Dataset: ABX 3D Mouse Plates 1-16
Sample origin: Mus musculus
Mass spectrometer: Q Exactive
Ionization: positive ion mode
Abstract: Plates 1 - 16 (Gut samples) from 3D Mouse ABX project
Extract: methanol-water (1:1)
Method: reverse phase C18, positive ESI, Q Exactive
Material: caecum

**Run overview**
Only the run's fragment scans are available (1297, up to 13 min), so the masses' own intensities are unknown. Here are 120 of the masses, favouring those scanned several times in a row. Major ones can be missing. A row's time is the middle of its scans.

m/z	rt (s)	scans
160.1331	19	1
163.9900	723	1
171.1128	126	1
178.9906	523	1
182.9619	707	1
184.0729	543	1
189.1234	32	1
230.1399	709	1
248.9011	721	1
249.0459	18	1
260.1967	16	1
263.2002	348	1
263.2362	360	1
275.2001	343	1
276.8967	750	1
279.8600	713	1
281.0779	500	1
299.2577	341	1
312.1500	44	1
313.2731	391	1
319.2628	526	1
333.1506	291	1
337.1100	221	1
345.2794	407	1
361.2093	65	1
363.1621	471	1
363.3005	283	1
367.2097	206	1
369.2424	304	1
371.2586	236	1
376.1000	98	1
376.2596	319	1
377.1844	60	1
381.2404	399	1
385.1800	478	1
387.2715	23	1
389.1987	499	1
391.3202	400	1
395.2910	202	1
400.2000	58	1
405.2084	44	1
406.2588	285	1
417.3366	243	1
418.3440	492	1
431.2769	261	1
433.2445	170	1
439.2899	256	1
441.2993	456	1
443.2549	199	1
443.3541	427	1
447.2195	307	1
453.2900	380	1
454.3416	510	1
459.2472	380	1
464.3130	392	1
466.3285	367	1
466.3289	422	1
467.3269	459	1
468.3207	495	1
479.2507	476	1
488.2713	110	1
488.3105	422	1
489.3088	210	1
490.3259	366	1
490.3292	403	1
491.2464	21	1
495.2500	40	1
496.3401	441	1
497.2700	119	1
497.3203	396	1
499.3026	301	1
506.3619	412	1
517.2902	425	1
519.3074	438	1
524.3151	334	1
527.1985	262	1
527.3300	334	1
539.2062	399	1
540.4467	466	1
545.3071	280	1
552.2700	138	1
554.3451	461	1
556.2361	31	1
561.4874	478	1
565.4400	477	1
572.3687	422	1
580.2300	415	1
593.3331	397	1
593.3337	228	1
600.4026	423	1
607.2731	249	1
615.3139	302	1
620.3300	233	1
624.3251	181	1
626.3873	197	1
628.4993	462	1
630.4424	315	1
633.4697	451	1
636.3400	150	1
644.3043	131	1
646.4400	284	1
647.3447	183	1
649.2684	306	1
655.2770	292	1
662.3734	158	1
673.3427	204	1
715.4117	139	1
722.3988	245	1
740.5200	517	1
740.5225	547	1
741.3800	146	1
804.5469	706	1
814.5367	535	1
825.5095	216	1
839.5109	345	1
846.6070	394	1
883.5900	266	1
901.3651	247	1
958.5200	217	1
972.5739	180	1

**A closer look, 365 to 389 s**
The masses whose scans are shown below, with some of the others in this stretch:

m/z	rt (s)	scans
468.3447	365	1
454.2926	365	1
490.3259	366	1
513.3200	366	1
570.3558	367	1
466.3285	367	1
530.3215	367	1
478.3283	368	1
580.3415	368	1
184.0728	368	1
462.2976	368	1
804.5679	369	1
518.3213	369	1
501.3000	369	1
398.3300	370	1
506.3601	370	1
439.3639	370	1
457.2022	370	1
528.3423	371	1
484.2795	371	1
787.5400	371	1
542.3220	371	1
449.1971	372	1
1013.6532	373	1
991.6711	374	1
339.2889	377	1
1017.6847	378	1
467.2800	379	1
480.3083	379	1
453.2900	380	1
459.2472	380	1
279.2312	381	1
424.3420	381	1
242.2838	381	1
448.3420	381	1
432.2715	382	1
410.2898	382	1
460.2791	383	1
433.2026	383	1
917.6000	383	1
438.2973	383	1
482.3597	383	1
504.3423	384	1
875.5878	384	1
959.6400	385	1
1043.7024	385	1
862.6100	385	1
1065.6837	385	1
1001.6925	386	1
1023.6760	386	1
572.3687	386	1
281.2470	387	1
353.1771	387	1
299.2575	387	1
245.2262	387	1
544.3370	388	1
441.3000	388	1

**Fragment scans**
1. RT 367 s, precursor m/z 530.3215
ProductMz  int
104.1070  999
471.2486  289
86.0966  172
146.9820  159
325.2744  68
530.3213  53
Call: Tentatively the lipid LPC 17:1 (C25H50NO7P, [M+Na]+).
Fragment ions:
- 530.3213: precursor
- 471.2486: C22H41NaO7P+ loss of C3H9N
- 325.2744: C20H37O3+
- 146.9820: C2H5NaO4P+
- 104.1070: C5H14NO+
- 86.0966: C5H12N+

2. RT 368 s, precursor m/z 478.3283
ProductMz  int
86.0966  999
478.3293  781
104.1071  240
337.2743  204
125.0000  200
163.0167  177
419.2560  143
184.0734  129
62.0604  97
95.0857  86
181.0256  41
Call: Probably LPC 16:0, C24H50NO7P, as [M+H-H2O]+.
Fragment ions:
- 478.3293: precursor
- 419.2560: C21H40O6P+ loss of C3H9N
- 337.2743: C21H37O3+
- 184.0734: C5H15NO4P+
- 181.0256: C5H10O5P+
- 125.0000: C2H6O4P+
- 104.1071: C5H14NO+
- 95.0857: C7H11+
- 86.0966: C5H12N+
- 62.0604: C2H8NO+

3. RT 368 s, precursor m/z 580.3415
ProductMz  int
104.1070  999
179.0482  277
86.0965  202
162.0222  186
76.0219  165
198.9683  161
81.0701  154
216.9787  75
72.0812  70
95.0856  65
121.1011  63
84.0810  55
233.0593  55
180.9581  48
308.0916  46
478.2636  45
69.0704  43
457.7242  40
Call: Ion C30H50N3O6S+, likely [M+H]+ of C30H49N3O6S; structure open. This scan alone may not settle the call.
Structure candidates for C30H49N3O6S [M+H]+, most likely first:
- 0.42 CC(C)=CCCC(C)=CCCC(C)=CCCC(C)=CCSCC(NC(=O)CCC(N)C(=O)O)C(=O)NCC(=O)O
- 0.07 CC(C)=CCCC(C)=CCCC(C)=CCCC(C)=CCNC(CCC(=O)NC(CS)C(=O)NCC(=O)O)C(=O)O
- 0.51 other
Fragment ions:
- 478.2636: C26H40NO5S+ loss of C4H10N2O
- 179.0482: C5H11N2O3S+
- 162.0222: C5H8NO3S+
- 121.1011: C9H13+
- 104.1070: C5H14NO+
- 95.0856: C7H11+
- 86.0965: C5H12N+
- 84.0810: C5H10N+
- 81.0701: C6H9+
- 76.0219: C2H6NS+
- 72.0812: C4H10N+
- 69.0704: C5H9+

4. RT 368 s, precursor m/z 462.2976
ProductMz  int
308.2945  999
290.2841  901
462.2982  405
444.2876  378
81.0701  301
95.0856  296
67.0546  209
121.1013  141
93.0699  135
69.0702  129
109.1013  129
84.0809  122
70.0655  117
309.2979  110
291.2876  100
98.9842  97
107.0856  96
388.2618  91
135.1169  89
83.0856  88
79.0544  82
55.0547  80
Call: Probably LPE O-18:3, C23H44NO6P, as [M+H]+.
Fragment ions:
- 462.2982: precursor
- 444.2876: C23H43NO5P+ loss of H2O
- 388.2618: C20H39NO4P+ loss of C3H6O2
- 308.2945: C20H38NO+ loss of C3H7O5P
- 290.2841: C20H36N+ loss of C3H9O6P
- 135.1169: C10H15+
- 121.1013: C9H13+
- 109.1013: C8H13+
- 107.0856: C8H11+
- 98.9842: H4O4P+
- 95.0856: C7H11+
- 93.0699: C7H9+
- 84.0809: C5H10N+
- 83.0856: C6H11+
- 81.0701: C6H9+
- 79.0544: C6H7+
- 70.0655: C4H8N+
- 69.0702: C5H9+
- 67.0546: C5H7+
- 55.0547: C4H7+

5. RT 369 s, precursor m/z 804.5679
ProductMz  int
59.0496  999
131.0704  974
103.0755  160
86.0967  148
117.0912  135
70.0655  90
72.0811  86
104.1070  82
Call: Best ion formula, uncertain: C39H82NO15+.
Structure candidates for C39H78O15 [M+NH4]+, most likely first:
- 0.11 CC(O)COC(C)COC(C)COC(C)COC(C)COC(C)COC(C)COC(C)COC(C)COC(C)COC(C)COC(C)COC(C)C(=O)O (in silico)
- 0.06 CC(O)COC(C)COC(C)COC(C)COC(C)COC(C)COC(C)COC(C)COC(C)COC(C)COC(C)COC(C)COCCC(=O)O
- 0.83 other
Fragment ions:
- 131.0704: C6H11O3+
- 117.0912: C6H13O2+
- 103.0755: C5H11O2+
- 59.0496: C3H7O+

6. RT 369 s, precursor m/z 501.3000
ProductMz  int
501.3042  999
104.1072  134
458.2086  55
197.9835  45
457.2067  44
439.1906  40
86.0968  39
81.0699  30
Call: Fragments with one fitting formula: 104.1072 C5H14NO+, 86.0968 C5H12N+, 81.0699 C6H9+. Often a marker: 104.1072 (choline), 86.0968 (leucine or isoleucine immonium); isomers are possible.

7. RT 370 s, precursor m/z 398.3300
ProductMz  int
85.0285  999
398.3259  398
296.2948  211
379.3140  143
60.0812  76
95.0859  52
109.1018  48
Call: Fragments with one fitting formula: 95.0859 C7H11+, 85.0285 C4H5O2+, 60.0812 C3H10N+. Often a marker: 85.0285 (the acylcarnitine marker); isomers are possible.

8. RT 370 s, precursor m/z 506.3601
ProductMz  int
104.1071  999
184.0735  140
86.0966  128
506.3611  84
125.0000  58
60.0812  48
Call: Probably LPC O-18:2, C26H52NO6P, as [M+H]+.
Fragment ions:
- 506.3611: precursor
- 184.0735: C5H15NO4P+
- 125.0000: C2H6O4P+
- 104.1071: C5H14NO+
- 86.0966: C5H12N+
- 60.0812: C3H10N+

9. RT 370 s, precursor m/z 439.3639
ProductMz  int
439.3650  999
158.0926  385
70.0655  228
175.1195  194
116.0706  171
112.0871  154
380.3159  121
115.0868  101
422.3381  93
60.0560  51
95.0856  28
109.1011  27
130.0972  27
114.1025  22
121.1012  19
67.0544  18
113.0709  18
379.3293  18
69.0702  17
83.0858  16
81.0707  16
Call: Tentatively the lipid FA 18:1 amide of arginine (C24H46N4O3, [M+H]+).
Fragment ions:
- 439.3650: precursor
- 422.3381: C24H44N3O3+ loss of NH3
- 380.3159: C23H42NO3+ loss of CH5N3
- 175.1195: C6H15N4O2+
- 158.0926: C6H12N3O2+
- 130.0972: C5H12N3O+
- 121.1012: C9H13+
- 116.0706: C5H10NO2+
- 115.0868: C5H11N2O+
- 114.1025: C5H12N3+
- 113.0709: C5H9N2O+
- 112.0871: C5H10N3+
- 109.1011: C8H13+
- 95.0856: C7H11+
- 83.0858: C6H11+
- 81.0707: C6H9+
- 70.0655: C4H8N+
- 69.0702: C5H9+
- 67.0544: C5H7+

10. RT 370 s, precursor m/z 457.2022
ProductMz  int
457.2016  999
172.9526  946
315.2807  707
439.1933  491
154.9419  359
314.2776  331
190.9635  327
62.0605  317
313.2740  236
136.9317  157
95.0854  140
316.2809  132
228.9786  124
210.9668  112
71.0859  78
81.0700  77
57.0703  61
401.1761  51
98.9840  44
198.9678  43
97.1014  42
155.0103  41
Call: Losses from the precursor: H2O to 439.1933. Fragments with one fitting formula: 95.0854 C7H11+, 81.0700 C6H9+, 71.0859 C5H11+, 62.0605 C2H8NO+, 57.0703 C4H9+.

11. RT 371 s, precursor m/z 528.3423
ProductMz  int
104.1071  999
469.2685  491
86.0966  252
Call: Comes out with scan 8, and the two masses fit one molecule, C26H52NO6P, as [M+H]+ there and [M+Na]+ here. Probably LPC O-18:2, C26H52NO6P, as [M+Na]+.
Fragment ions:
- 469.2685: C23H43NaO6P+ loss of C3H9N
- 104.1071: C5H14NO+
- 86.0966: C5H12N+

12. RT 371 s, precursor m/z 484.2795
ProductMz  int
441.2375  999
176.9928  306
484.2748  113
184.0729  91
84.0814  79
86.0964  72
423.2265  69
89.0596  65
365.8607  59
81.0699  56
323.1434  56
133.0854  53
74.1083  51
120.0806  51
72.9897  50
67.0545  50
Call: Appears at about the same time as scan 4, and together they fit one molecule, C23H44NO6P, as [M+H]+ there and [M+Na]+ here. Tentatively the lipid LPE O-18:3 (C23H44NO6P, [M+Na]+).
Fragment ions:
- 484.2748: precursor
- 441.2375: C21H39NaO6P+ loss of C2H5N
- 423.2265: C21H37NaO5P+ loss of C2H7NO
- 176.9928: C3H7NaO5P+
- 120.0806: C8H10N+
- 86.0964: C5H12N+
- 84.0814: C5H10N+
- 81.0699: C6H9+
- 67.0545: C5H7+

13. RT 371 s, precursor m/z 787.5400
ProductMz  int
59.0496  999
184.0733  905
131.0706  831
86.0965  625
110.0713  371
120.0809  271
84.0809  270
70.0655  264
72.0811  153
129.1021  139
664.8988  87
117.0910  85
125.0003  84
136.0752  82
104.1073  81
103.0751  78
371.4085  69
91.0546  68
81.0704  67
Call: Fragments with one fitting formula: 131.0706 C6H11O3+, 129.1021 C6H13N2O+, 120.0809 C8H10N+, 117.0910 C6H13O2+, 110.0713 C5H8N3+, 104.1073 C5H14NO+, 103.0751 C5H11O2+, 91.0546 C7H7+, 86.0965 C5H12N+, 84.0809 C5H10N+, 81.0704 C6H9+, 72.0811 C4H10N+, 70.0655 C4H8N+, 59.0496 C3H7O+. Often a marker: 120.0809 (phenylalanine immonium), 110.0713 (histidine immonium), 84.0809 (lysine or pipecolate immonium); isomers are possible.

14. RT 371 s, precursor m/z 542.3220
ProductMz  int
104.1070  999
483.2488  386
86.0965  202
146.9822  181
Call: Ion C26H50NNaO7P+, likely [M+Na]+ of C26H50NO7P; structure open. Likely class: Glycerophospholipids.
Fragment ions:
- 483.2488: C23H41NaO7P+ loss of C3H9N
- 146.9822: C2H5NaO4P+
- 104.1070: C5H14NO+
- 86.0965: C5H12N+

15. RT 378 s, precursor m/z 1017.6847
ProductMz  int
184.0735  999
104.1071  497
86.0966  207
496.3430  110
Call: Fragments with one fitting formula: 104.1071 C5H14NO+, 86.0966 C5H12N+. Often a marker: 104.1071 (choline); isomers are possible.

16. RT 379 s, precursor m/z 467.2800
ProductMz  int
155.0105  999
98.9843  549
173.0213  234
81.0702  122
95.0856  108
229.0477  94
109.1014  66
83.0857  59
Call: Fragments with one fitting formula: 109.1014 C8H13+, 95.0856 C7H11+, 83.0857 C6H11+, 81.0702 C6H9+.

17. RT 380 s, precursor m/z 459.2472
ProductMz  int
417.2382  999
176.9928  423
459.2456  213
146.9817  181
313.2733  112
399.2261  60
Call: Ion C21H41NaO7P+, likely [M+Na]+ of C21H41O7P; structure open. Likely class: Glycerophospholipids. This scan alone may not settle the call.
Structure candidates for C21H41O7P [M+Na]+, most likely first:
- 0.18 C=COP(=O)(O)OCC(O)COC(=O)CCCCCCCCCCCCCCC
- 0.07 CCCCCCCCCCCCCCCC(=O)OCC(O)COP1(=O)OCCO1 (in silico)
- 0.75 other
Fragment ions:
- 459.2456: precursor
- 417.2382: C19H39NaO6P+ loss of C2H2O
- 399.2261: C19H37NaO5P+ loss of C2H4O2
- 313.2733: C19H37O3+ loss of C2H4NaO4P
- 176.9928: C3H7NaO5P+
- 146.9817: C2H5NaO4P+

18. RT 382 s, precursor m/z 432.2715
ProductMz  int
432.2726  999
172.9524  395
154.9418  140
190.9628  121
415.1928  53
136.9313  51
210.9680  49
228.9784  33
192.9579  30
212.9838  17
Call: The ion is C23H39NNaO5+. Another ion of the same compound would help confirm this.

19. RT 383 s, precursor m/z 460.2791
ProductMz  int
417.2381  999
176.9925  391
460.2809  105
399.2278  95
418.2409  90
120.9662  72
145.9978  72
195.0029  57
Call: Tentatively the lipid LPE O-16:1 (C21H44NO6P, [M+Na]+).
Fragment ions:
- 460.2809: precursor
- 417.2381: C19H39NaO6P+ loss of C2H5N
- 399.2278: C19H37NaO5P+ loss of C2H7NO
- 195.0029: C3H9NaO6P+
- 176.9925: C3H7NaO5P+
- 145.9978: C2H6NNaO3P+

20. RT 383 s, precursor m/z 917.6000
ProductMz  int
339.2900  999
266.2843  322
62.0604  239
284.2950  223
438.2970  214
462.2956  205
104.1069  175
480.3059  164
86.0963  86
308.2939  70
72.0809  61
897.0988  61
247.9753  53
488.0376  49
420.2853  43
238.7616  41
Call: Fragments with one fitting formula: 104.1069 C5H14NO+, 86.0963 C5H12N+, 72.0809 C4H10N+, 62.0604 C2H8NO+. Often a marker: 104.1069 (choline); isomers are possible.

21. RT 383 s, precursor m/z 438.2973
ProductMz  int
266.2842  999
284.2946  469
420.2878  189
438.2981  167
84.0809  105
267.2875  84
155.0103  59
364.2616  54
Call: Appears at about the same time as scan 19, and together they fit one molecule, C21H44NO6P, as [M+Na]+ there and [M+H]+ here. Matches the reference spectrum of LPE O-16:1: C21H44NO6P, ion [M+H]+. Class: ether lysophosphatidylethanolamine.
Fragment ions:
- 438.2981: precursor
- 420.2878: C21H43NO5P+ loss of H2O
- 364.2616: C18H39NO4P+ loss of C3H6O2
- 284.2946: C18H38NO+ loss of C3H7O5P
- 266.2842: C18H36N+ loss of C3H9O6P
- 155.0103: C3H8O5P+
- 84.0809: C5H10N+

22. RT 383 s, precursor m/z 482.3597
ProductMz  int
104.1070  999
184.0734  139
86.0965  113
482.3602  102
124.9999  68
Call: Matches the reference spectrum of LPC O-16:0: C24H52NO6P, ion [M+H]+. Branching and the place of the chain on the backbone are not determined. (ether lysophosphatidylcholine).
Fragment ions:
- 482.3602: precursor
- 184.0734: C5H15NO4P+
- 124.9999: C2H6O4P+
- 104.1070: C5H14NO+
- 86.0965: C5H12N+

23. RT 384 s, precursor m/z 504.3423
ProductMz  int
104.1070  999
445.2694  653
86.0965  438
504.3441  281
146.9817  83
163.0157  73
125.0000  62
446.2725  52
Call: Comes out with scan 22, and the two masses fit one molecule, C24H52NO6P, as [M+H]+ there and [M+Na]+ here. Tentatively the lipid LPC O-16:0 (C24H52NO6P, [M+Na]+).
Fragment ions:
- 504.3441: precursor
- 445.2694: C21H43NaO6P+ loss of C3H9N
- 146.9817: C2H5NaO4P+
- 104.1070: C5H14NO+
- 86.0965: C5H12N+

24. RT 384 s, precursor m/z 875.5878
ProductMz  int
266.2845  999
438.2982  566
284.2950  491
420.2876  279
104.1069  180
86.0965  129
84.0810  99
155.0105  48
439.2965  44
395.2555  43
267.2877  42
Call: Appears at about the same time as scan 21, and together they fit one molecule, C21H44NO6P, as [M+H]+ there and [2M+H]+ here. That would make the ion C42H89N2O12P2+.
Fragment ions:
- 438.2982: C21H45NO6P+
- 420.2876: C21H43NO5P+
- 284.2950: C18H38NO+
- 266.2845: C18H36N+
- 155.0105: C3H8O5P+
- 104.1069: C5H14NO+
- 86.0965: C5H12N+
- 84.0810: C5H10N+

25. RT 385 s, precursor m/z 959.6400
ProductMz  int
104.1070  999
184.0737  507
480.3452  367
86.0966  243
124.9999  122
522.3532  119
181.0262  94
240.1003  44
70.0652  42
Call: Fragments with one fitting formula: 104.1070 C5H14NO+, 86.0966 C5H12N+. Often a marker: 104.1070 (choline); isomers are possible.

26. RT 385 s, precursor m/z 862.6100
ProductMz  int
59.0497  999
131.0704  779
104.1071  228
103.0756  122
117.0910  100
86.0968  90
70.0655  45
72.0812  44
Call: Fragments with one fitting formula: 131.0704 C6H11O3+, 117.0910 C6H13O2+, 104.1071 C5H14NO+, 103.0756 C5H11O2+, 86.0968 C5H12N+, 59.0497 C3H7O+. Often a marker: 104.1071 (choline); isomers are possible.

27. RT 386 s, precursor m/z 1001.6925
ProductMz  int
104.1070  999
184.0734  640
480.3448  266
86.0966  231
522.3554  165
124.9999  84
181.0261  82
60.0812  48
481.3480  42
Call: Fragments with one fitting formula: 104.1070 C5H14NO+, 86.0966 C5H12N+. Often a marker: 104.1070 (choline); isomers are possible.

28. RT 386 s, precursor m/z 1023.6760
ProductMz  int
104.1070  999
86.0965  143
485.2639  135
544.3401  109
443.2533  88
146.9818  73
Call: Fragments with one fitting formula: 104.1070 C5H14NO+, 86.0965 C5H12N+. Often a marker: 104.1070 (choline); isomers are possible.

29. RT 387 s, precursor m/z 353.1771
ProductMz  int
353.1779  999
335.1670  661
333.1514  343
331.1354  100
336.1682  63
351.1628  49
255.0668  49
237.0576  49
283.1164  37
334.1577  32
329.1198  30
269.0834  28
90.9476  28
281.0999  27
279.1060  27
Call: Losses from the precursor: H2O to 335.1670. Candidate ion formulas, none certain: C20H22FN4O+ 0.90; C19H29O4S+ 0.10. Top candidate: [M+H]+ of C20H21FN4O. Under C20H22FN4O+: assigned ions: 335.1670 C20H20FN4+, 269.0834 C14H10FN4O+, 237.0576 C13H6FN4+.

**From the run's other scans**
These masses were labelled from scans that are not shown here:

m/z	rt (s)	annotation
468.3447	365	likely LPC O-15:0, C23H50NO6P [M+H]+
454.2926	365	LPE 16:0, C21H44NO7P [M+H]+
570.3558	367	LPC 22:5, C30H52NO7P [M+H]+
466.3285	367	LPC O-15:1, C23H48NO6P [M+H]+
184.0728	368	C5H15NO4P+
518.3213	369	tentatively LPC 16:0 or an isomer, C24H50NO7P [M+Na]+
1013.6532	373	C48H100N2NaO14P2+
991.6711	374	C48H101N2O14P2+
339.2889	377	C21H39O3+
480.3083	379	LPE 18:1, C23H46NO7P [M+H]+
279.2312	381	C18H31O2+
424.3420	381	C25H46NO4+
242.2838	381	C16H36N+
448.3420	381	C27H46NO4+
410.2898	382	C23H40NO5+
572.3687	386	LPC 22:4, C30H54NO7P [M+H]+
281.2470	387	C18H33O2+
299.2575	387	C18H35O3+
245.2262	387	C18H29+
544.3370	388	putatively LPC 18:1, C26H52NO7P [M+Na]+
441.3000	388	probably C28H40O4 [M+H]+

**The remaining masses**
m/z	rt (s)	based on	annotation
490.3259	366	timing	probably [M+Na]+ of the molecule that gives 468.3447 (likely LPC O-15:0)
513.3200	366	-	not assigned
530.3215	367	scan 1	tentatively LPC 17:1, C25H50NO7P [M+Na]+, often an added standard
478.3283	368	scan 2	likely LPC 16:0, C24H50NO7P [M+H-H2O]+
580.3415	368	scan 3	probably C30H49N3O6S [M+H]+
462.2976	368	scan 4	likely LPE O-18:3, C23H44NO6P [M+H]+
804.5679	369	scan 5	tentatively C39H82NO15+
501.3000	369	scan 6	not assigned
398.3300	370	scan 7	not assigned
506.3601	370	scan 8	likely LPC O-18:2, C26H52NO6P [M+H]+
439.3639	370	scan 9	tentatively FA 18:1 amide of arginine, C24H46N4O3 [M+H]+
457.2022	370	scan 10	not assigned
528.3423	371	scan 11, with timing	probably [M+Na]+ of the molecule that gives 506.3601 (likely LPC O-18:2)
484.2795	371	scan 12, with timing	probably [M+Na]+ of the molecule that gives 462.2976 (likely LPE O-18:3)
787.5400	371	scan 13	not assigned
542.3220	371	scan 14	probably C26H50NO7P [M+Na]+
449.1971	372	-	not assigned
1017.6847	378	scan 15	not assigned
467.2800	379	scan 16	not assigned
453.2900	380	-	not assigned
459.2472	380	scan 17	probably C21H41O7P [M+Na]+
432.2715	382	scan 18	probably C23H39NNaO5+
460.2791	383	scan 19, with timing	probably [M+Na]+ of the molecule that gives 438.2973 (putatively LPE O-16:1)
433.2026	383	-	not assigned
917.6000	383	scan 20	not assigned
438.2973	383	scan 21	putatively LPE O-16:1, C21H44NO6P [M+H]+
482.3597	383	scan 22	putatively LPC O-16:0, C24H52NO6P [M+H]+
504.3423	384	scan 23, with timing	probably [M+Na]+ of the molecule that gives 482.3597 (putatively LPC O-16:0)
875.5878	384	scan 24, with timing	probably [2M+H]+ of the molecule that gives 438.2973 (putatively LPE O-16:1)
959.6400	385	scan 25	not assigned
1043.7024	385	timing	probably [2M+H]+ of the molecule that gives 544.3370 (putatively LPC 18:1)
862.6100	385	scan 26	not assigned
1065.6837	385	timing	probably [2M+Na]+ of the molecule that gives 544.3370 (putatively LPC 18:1)
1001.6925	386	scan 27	not assigned
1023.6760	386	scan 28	not assigned
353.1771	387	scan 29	not assigned

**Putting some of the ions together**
- At 365 s, 2 masses probably come from one molecule, likely LPC O-15:0 (C23H50NO6P): 468.3447 [M+H]+ and 490.3259 [M+Na]+.
- At 368 s, 2 masses probably come from one molecule, likely LPE O-18:3 (C23H44NO6P): 462.2976 [M+H]+ and 484.2795 [M+Na]+.
- At 370 s, 2 masses probably come from one molecule, likely LPC O-18:2 (C26H52NO6P): 506.3601 [M+H]+ and 528.3423 [M+Na]+.
- At 383 s, 3 masses probably come from one molecule, putatively LPE O-16:1 (C21H44NO6P): 438.2973 [M+H]+, 460.2791 [M+Na]+ and 875.5878 [2M+H]+.
- At 383 s, 2 masses probably come from one molecule, putatively LPC O-16:0 (C24H52NO6P): 482.3597 [M+H]+ and 504.3423 [M+Na]+.
- At 388 s, 3 masses probably come from one molecule, putatively LPC 18:1 (C26H52NO7P): 544.3370 [M+Na]+, 1043.7024 [2M+H]+ and 1065.6837 [2M+Na]+.